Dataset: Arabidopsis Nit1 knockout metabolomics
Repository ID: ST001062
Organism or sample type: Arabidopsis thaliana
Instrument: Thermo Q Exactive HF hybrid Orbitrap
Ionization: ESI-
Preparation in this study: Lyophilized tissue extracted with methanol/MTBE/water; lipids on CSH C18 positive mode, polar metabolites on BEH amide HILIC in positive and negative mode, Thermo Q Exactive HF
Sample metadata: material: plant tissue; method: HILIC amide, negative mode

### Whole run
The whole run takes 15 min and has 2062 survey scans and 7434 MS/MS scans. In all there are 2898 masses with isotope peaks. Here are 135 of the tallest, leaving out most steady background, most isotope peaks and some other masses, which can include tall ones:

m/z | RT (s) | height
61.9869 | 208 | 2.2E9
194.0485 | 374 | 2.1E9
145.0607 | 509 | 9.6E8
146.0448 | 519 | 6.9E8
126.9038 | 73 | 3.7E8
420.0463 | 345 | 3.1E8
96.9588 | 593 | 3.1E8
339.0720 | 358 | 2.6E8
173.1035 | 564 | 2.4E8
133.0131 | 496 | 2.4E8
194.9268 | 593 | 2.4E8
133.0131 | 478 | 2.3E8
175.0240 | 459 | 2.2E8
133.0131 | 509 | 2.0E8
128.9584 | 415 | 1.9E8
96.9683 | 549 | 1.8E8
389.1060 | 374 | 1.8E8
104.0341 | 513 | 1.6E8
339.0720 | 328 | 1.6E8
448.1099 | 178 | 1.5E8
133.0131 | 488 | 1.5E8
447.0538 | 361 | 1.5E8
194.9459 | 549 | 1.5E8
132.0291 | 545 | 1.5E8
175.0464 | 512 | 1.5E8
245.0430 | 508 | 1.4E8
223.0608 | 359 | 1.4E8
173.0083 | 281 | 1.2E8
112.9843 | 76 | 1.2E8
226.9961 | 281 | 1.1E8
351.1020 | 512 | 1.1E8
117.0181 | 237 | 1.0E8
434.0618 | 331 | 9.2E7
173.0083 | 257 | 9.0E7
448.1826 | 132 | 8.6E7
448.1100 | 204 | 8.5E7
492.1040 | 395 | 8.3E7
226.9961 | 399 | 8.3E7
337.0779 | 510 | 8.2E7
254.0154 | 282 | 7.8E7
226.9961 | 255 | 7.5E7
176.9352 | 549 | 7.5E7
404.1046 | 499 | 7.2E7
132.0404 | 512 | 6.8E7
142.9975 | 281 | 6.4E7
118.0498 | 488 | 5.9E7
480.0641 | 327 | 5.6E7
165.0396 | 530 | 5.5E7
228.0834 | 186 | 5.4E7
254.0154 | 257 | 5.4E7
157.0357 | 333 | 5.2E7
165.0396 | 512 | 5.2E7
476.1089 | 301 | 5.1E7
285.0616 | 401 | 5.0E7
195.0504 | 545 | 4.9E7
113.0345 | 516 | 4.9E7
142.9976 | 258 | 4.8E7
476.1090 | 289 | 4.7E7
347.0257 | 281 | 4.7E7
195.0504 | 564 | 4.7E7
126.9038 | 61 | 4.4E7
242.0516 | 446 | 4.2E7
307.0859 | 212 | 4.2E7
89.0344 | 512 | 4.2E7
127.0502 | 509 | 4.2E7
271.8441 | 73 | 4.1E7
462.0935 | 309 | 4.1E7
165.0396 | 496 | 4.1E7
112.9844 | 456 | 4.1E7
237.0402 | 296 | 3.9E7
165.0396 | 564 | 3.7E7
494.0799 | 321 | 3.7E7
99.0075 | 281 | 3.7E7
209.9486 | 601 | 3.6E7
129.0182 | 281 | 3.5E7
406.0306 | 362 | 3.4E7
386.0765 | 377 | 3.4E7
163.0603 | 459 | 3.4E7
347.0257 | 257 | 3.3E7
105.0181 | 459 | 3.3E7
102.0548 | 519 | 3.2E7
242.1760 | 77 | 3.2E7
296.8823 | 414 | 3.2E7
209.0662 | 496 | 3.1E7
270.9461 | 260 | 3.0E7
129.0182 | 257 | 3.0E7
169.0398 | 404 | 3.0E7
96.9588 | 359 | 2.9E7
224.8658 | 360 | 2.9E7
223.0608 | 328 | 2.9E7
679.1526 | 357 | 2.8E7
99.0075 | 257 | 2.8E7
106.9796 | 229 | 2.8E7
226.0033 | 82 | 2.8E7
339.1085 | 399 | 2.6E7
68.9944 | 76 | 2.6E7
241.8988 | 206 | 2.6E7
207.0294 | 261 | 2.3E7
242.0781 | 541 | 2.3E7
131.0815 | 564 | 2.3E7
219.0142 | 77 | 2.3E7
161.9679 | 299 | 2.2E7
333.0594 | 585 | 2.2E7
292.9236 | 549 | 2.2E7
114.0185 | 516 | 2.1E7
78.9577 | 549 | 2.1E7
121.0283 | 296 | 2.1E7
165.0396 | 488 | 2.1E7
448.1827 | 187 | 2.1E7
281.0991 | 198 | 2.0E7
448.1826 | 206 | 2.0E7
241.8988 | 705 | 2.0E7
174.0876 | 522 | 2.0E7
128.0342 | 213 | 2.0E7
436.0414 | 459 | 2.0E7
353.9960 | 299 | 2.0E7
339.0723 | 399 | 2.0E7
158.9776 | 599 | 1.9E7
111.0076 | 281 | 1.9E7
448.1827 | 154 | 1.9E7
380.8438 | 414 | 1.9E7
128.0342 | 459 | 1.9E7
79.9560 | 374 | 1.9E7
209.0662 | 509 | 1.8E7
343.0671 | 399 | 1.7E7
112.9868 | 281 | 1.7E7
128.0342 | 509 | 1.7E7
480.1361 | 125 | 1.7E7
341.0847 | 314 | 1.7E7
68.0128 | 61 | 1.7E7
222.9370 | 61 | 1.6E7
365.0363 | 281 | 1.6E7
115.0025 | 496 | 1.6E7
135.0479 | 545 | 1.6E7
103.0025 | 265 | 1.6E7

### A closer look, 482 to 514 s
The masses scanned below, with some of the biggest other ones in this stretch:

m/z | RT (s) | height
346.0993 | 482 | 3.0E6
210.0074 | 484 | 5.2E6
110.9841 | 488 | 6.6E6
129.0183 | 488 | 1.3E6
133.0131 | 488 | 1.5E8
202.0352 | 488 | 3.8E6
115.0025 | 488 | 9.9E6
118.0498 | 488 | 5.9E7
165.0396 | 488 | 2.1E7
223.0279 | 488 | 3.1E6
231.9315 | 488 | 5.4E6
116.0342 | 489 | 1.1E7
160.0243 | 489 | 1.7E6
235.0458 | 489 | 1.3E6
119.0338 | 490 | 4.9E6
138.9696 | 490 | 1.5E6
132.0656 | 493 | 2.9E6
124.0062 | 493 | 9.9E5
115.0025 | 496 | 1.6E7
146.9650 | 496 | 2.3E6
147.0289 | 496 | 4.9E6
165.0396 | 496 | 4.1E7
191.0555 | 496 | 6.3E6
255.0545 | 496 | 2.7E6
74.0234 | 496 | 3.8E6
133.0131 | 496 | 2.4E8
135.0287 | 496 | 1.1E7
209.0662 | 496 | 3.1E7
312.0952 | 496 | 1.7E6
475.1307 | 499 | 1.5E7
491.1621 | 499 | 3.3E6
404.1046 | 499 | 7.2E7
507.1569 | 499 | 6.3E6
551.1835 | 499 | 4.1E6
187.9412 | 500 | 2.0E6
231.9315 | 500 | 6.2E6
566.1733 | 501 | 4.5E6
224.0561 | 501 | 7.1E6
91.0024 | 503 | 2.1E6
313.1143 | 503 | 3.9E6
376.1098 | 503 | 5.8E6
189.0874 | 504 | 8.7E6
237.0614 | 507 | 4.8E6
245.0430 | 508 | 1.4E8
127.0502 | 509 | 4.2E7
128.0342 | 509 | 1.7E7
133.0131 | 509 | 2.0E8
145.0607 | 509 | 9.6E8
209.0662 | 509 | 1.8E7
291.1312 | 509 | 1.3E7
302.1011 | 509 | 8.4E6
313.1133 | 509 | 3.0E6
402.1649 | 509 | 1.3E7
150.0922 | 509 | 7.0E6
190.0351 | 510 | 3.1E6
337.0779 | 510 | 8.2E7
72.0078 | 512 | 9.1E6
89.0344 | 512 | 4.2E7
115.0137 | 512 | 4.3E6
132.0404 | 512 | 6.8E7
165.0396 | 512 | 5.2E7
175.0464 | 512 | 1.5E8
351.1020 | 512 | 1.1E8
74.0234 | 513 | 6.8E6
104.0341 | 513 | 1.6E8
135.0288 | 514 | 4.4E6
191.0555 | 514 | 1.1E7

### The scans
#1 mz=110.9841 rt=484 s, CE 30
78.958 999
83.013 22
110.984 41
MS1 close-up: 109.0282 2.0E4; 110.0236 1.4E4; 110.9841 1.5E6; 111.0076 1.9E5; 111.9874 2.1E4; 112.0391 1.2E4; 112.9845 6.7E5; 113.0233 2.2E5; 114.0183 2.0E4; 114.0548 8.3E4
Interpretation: Neutral losses: CH4O to 78.958. [M-H]- of CH5O4P; best candidate, uncertain: Methyl dihydrogen phosphate, COP(=O)(O)O. This scan alone may not settle the call.
Chance of each structure for CH5O4P [M-H]-:
- Methyl dihydrogen phosphate, COP(=O)(O)O: 69%
- something else: 31%

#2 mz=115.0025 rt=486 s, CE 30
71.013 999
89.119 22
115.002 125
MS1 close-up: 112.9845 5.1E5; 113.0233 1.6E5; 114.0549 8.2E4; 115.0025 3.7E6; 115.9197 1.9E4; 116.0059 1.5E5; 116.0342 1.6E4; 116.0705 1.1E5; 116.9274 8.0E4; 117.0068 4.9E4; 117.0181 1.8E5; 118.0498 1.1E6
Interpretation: Neutral losses: CO2 to 71.013. Ion C4H3O4-, likely [M-H]- of C4H4O4; structure open. This scan alone may not settle the call.
Chance of each structure for C4H4O4 [M-H]-:
- Fumaric acid, O=C(O)C=CC(=O)O: 33%
- 3-hydroxy-4-oxobut-2-enoic acid, O=CC(O)=CC(=O)O: 3%
- something else: 64%

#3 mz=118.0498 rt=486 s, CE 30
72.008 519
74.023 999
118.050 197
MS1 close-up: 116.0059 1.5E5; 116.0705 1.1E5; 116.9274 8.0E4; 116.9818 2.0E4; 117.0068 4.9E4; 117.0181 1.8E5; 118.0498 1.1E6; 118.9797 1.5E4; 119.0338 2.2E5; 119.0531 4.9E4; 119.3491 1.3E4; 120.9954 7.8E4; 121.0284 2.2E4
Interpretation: Neutral losses: C2H6O to 72.008. C4H9NO3, seen as [M-H]-; assigned to threonine, CC(O)C(N)C(=O)O. Class: Carboxylic acids and derivatives.
Chance of each structure for C4H9NO3 [M-H]-:
- threonine, CC(O)C(N)C(=O)O: 93%
- something else: 7%

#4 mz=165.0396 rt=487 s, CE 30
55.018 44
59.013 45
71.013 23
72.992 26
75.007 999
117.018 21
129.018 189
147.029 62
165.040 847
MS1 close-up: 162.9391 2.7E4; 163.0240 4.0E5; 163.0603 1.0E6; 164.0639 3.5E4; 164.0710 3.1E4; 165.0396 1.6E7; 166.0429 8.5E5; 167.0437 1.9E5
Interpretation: Neutral losses: 2 H2O to 129.018. Likely Xylonic acid, O=C(O)C(O)C(O)C(O)CO (C5H10O6, [M-H]-). Class: Organooxygen compounds.
Chance of each structure for C5H10O6 [M-H]-:
- Xylonic acid, O=C(O)C(O)C(O)C(O)CO: 78%
- something else: 22%

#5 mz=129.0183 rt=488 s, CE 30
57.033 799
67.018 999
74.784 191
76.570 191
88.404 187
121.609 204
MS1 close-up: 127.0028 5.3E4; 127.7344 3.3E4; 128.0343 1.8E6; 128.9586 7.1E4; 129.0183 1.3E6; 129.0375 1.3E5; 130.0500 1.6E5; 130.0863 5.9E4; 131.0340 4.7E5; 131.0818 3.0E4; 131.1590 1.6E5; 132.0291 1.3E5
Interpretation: Composition C5H5O4-; not identified further.

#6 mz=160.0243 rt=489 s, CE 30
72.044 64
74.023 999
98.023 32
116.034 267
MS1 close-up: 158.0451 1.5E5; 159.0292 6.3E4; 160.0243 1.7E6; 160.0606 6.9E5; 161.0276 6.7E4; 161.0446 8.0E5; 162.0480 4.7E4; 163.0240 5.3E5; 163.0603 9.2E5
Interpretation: Ion C5H6NO5-, likely [M-H]- of C5H7NO5; structure open. Class: Carboxylic acids and derivatives.
Chance of each structure for C5H7NO5 [M-H]-:
- 2-acetamidopropanedioic acid, CC(=O)NC(C(=O)O)C(=O)O: 15%
- 3-(carboxymethylamino)-3-oxopropanoic acid, O=C(O)CNC(=O)CC(=O)O: 7%
- something else: 78%

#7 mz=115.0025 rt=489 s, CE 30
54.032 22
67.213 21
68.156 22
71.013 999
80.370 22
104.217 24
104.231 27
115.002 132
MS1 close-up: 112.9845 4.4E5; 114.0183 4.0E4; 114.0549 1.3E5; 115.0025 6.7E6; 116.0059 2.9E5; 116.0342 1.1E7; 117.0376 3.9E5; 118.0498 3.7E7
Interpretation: Neutral losses: CO2 to 71.013. Ion C4H3O4-, likely [M-H]- of C4H4O4; structure open. This scan alone may not settle the call.
Chance of each structure for C4H4O4 [M-H]-:
- Fumaric acid, O=C(O)C=CC(=O)O: 33%
- 3-hydroxy-4-oxobut-2-enoic acid, O=CC(O)=CC(=O)O: 3%
- something else: 64%

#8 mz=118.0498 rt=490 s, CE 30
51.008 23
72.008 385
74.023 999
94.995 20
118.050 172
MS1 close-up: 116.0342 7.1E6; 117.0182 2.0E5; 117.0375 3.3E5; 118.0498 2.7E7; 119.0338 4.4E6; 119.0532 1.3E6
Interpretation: Ion C4H8NO3-, likely [M-H]- of C4H9NO3; structure open.
Chance of each structure for C4H9NO3 [M-H]-:
- threonine, CC(O)C(N)C(=O)O: 13%
- O-methylserine, COCC(N)C(=O)O: 4%
- something else: 83%

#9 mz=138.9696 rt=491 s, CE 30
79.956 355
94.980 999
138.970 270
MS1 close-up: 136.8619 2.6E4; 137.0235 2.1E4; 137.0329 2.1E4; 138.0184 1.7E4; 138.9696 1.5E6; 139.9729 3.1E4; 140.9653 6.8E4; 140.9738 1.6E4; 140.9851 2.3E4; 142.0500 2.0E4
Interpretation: Neutral losses: CO2 to 94.980. Likely Sulfoacetic acid, O=C(O)CS(=O)(=O)O (C2H4O5S, [M-H]-).
Chance of each structure for C2H4O5S [M-H]-:
- Sulfoacetic acid, O=C(O)CS(=O)(=O)O: 77%
- something else: 23%

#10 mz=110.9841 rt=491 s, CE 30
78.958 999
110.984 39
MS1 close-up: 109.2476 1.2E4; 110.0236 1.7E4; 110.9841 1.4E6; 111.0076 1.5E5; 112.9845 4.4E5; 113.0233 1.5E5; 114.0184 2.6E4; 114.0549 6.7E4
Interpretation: Neutral losses: CH4O to 78.958. [M-H]- of CH5O4P; best candidate, uncertain: Methyl dihydrogen phosphate, COP(=O)(O)O. This scan alone may not settle the call.
Chance of each structure for CH5O4P [M-H]-:
- Methyl dihydrogen phosphate, COP(=O)(O)O: 69%
- something else: 31%

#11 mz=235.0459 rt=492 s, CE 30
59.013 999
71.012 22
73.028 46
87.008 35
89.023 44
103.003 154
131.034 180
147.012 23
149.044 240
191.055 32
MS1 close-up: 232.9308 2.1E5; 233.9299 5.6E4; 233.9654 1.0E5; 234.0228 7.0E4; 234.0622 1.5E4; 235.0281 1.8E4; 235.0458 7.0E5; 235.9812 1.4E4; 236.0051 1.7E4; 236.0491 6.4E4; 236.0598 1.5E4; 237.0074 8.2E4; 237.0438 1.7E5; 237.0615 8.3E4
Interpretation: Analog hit: 4-[(E)-3-(3,4-dihydroxyphenyl)prop-2-enoyl]oxy-2,3-dihydroxy-2-methylbutanoic acid | CC(O)(C(=O)O)C(O)COC(=O)C=Cc1ccc(O)c(O)c1 | [M-H]- | delta -76.0313 | -C6H4. (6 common, 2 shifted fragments) So [M-H]- of C8H12O8. The formula is firmer than the structure.

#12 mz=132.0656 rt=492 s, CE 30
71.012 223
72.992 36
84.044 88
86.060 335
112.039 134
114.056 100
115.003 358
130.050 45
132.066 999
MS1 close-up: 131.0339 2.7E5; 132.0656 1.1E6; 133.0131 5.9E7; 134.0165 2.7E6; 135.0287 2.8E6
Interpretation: Neutral losses: CH2O2 to 86.060. Composition C5H10NO3-; not identified further.

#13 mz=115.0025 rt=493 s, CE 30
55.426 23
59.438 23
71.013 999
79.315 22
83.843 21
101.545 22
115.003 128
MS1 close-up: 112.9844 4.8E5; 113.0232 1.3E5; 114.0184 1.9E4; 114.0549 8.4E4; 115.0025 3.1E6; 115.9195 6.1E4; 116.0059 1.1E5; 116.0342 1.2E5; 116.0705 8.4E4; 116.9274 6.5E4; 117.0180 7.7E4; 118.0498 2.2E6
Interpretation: Neutral losses: CO2 to 71.013. Ion C4H3O4-, likely [M-H]- of C4H4O4; structure open. This scan alone may not settle the call.
Chance of each structure for C4H4O4 [M-H]-:
- Fumaric acid, O=C(O)C=CC(=O)O: 31%
- 3-hydroxy-4-oxobut-2-enoic acid, O=CC(O)=CC(=O)O: 3%
- 2-methyl-3-oxooxirane-2-carboxylic acid, CC1(C(=O)O)OC1=O: 3%
- something else: 63%

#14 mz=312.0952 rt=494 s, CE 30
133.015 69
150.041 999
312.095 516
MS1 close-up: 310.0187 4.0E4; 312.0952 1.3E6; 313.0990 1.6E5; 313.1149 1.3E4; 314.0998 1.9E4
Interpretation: Neutral losses: C6H10O5 to 150.041.

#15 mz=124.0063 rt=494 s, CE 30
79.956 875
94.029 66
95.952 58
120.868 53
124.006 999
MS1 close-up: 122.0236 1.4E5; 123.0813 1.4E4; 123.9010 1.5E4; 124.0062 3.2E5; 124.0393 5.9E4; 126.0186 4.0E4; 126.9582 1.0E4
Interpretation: Tentative composition C2H6NO3S-.
Chance of each structure for C2H7NO3S [M-H]-:
- Taurine, NCCS(=O)(=O)O: 47%
- something else: 53%

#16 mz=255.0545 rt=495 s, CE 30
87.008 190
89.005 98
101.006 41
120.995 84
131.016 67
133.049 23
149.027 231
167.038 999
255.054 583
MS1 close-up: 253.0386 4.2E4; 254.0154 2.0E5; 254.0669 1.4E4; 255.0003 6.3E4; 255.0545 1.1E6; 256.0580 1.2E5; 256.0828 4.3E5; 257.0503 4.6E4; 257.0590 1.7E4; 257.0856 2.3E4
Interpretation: Ion C8H15O7S-, likely [M-H]- of C8H16O7S; structure open.
Chance of each structure for C8H16O7S [M-H]-:
- O=C(O)C(O)CSCC(O)C(O)C(O)CO (in silico): 20%
- something else: 80%

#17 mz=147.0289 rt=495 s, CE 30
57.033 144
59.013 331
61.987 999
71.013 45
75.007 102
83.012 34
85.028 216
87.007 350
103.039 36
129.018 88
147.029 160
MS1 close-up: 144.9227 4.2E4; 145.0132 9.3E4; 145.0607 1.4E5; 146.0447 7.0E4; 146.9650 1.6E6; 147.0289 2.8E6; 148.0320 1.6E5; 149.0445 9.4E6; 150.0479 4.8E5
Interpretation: Neutral losses: C2H4O2 to 87.007. Composition C5H7O5-; not identified further.

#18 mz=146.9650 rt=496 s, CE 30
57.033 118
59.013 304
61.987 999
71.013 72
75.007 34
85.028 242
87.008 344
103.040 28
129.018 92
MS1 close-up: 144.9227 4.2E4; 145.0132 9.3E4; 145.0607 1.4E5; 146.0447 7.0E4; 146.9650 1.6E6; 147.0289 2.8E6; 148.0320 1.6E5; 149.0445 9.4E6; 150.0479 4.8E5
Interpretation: No annotation. The spectrum may be mixed.

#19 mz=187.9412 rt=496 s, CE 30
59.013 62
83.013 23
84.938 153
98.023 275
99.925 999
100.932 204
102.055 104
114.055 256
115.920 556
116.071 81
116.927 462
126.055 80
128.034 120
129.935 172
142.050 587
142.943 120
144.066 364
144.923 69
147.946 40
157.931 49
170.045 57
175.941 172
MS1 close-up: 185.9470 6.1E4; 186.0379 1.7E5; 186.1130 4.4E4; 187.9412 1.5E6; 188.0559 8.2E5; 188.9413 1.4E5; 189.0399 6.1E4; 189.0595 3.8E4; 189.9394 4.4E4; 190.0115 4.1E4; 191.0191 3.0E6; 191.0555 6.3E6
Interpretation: Reads as inorganic or metal-containing ion.

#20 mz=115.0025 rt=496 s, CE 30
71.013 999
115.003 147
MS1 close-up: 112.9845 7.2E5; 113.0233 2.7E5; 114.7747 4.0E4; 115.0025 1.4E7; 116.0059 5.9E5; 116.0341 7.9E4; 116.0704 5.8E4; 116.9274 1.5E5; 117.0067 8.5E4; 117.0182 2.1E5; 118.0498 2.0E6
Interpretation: Neutral losses: CO2 to 71.013. Ion C4H3O4-, likely [M-H]- of C4H4O4; structure open. This scan alone may not settle the call.
Chance of each structure for C4H4O4 [M-H]-:
- Fumaric acid, O=C(O)C=CC(=O)O: 33%
- 3-hydroxy-4-oxobut-2-enoic acid, O=CC(O)=CC(=O)O: 3%
- something else: 64%

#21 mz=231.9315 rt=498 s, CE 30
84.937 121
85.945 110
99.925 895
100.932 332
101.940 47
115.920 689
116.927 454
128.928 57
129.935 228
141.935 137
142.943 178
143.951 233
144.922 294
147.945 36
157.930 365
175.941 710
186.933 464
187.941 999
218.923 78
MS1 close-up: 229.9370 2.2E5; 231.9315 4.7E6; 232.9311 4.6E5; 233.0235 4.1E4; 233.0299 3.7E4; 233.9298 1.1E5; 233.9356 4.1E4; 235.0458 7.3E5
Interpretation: Reads as inorganic or metal-containing ion.

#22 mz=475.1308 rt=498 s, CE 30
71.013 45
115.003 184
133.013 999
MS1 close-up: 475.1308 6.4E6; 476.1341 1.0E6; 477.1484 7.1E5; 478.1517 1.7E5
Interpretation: Tentative composition C16H27O16-.

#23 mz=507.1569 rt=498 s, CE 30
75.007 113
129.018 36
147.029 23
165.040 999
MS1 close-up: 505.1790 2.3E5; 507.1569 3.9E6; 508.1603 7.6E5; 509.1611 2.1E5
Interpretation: Low-mass fragments fit 75.007 C2H3O3-. Formula candidates: C18H27N4O13- 0.22.

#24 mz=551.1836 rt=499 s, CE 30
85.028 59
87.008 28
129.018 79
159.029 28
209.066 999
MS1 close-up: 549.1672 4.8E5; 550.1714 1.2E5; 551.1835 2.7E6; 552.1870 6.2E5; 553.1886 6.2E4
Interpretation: Formula candidates: C20H31N4O14- 0.18.

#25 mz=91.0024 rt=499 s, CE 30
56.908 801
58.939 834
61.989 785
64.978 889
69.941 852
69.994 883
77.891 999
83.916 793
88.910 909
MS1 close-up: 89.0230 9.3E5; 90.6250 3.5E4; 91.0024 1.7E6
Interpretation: Reads as inorganic or metal-containing ion.

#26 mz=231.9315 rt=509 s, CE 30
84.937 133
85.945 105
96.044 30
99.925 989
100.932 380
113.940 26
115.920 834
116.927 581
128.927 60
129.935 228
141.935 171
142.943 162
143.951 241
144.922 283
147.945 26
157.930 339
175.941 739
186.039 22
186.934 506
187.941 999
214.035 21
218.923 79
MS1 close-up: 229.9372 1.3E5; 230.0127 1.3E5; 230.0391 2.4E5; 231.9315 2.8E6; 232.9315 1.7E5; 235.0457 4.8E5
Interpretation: Reads as inorganic or metal-containing ion.

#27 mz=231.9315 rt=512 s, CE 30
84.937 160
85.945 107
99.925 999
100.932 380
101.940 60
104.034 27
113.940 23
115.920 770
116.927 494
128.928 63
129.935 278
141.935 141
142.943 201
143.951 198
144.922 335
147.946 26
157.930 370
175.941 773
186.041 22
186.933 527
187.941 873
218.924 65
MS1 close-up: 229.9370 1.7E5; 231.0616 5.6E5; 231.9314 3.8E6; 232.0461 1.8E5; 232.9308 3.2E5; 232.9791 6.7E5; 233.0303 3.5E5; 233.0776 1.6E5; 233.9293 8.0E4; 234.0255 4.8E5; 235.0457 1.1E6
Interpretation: Reads as inorganic or metal-containing ion.

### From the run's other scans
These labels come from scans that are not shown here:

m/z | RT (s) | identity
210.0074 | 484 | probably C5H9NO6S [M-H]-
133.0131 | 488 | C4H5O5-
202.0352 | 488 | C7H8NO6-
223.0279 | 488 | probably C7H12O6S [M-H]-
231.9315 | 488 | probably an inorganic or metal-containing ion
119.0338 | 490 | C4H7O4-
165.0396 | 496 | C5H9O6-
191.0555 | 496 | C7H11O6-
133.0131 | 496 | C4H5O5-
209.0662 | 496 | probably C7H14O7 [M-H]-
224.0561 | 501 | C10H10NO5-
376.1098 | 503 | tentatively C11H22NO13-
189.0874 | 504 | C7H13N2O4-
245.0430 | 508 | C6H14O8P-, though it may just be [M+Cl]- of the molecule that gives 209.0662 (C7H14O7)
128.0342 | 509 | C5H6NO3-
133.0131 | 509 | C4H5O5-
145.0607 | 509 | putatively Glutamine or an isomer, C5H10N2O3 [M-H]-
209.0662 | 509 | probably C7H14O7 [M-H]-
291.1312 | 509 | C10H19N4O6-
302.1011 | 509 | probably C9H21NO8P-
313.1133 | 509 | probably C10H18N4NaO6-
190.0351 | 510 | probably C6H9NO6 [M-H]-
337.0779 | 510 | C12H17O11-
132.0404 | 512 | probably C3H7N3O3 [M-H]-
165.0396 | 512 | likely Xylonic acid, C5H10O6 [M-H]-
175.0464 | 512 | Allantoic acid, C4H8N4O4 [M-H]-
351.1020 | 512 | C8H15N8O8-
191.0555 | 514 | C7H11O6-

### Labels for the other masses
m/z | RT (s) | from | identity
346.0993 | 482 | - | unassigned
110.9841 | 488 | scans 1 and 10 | tentatively Methyl dihydrogen phosphate, CH5O4P [M-H]-
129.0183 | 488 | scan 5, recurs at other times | C5H5O4- (perhaps background, or a peak's tail)
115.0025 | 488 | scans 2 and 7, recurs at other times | probably C4H4O4 [M-H]- (perhaps background, or a peak's tail)
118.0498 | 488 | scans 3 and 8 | threonine, C4H9NO3 [M-H]-
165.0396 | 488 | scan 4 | likely Xylonic acid, C5H10O6 [M-H]-
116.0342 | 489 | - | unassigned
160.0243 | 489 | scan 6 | probably C5H7NO5 [M-H]-
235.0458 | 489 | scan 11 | probably C8H12O8 [M-H]-
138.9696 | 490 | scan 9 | likely Sulfoacetic acid, C2H4O5S [M-H]-
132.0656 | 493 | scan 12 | C5H10NO3-
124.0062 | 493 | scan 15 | tentatively C2H6NO3S-
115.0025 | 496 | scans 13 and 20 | probably C4H4O4 [M-H]-
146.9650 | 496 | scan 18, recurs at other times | unassigned (perhaps background, or a peak's tail)
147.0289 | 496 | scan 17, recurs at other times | C5H7O5- (perhaps background, or a peak's tail)
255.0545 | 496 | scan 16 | probably C8H16O7S [M-H]-
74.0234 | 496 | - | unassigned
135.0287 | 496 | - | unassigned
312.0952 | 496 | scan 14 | unassigned
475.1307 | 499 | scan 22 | tentatively C16H27O16-
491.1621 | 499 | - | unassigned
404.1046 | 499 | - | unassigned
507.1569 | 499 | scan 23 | unassigned
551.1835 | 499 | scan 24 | unassigned
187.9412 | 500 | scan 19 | probably an inorganic or metal-containing ion
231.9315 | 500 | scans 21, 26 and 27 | probably an inorganic or metal-containing ion
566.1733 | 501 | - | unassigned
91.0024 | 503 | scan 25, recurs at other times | probably an inorganic or metal-containing ion (perhaps background, or a peak's tail)
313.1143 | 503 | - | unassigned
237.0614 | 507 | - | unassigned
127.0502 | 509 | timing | probably [M-H-H2O]- of the molecule that gives 145.0607 (putatively Glutamine or an isomer)
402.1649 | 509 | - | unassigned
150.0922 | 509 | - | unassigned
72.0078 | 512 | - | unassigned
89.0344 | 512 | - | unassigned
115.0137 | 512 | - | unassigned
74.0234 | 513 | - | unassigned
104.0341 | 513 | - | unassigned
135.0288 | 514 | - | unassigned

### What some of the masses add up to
- At 509 s, 2 masses probably come from one molecule, putatively Glutamine or an isomer (C5H10N2O3): 145.0607 [M-H]- and 127.0502 [M-H-H2O]-.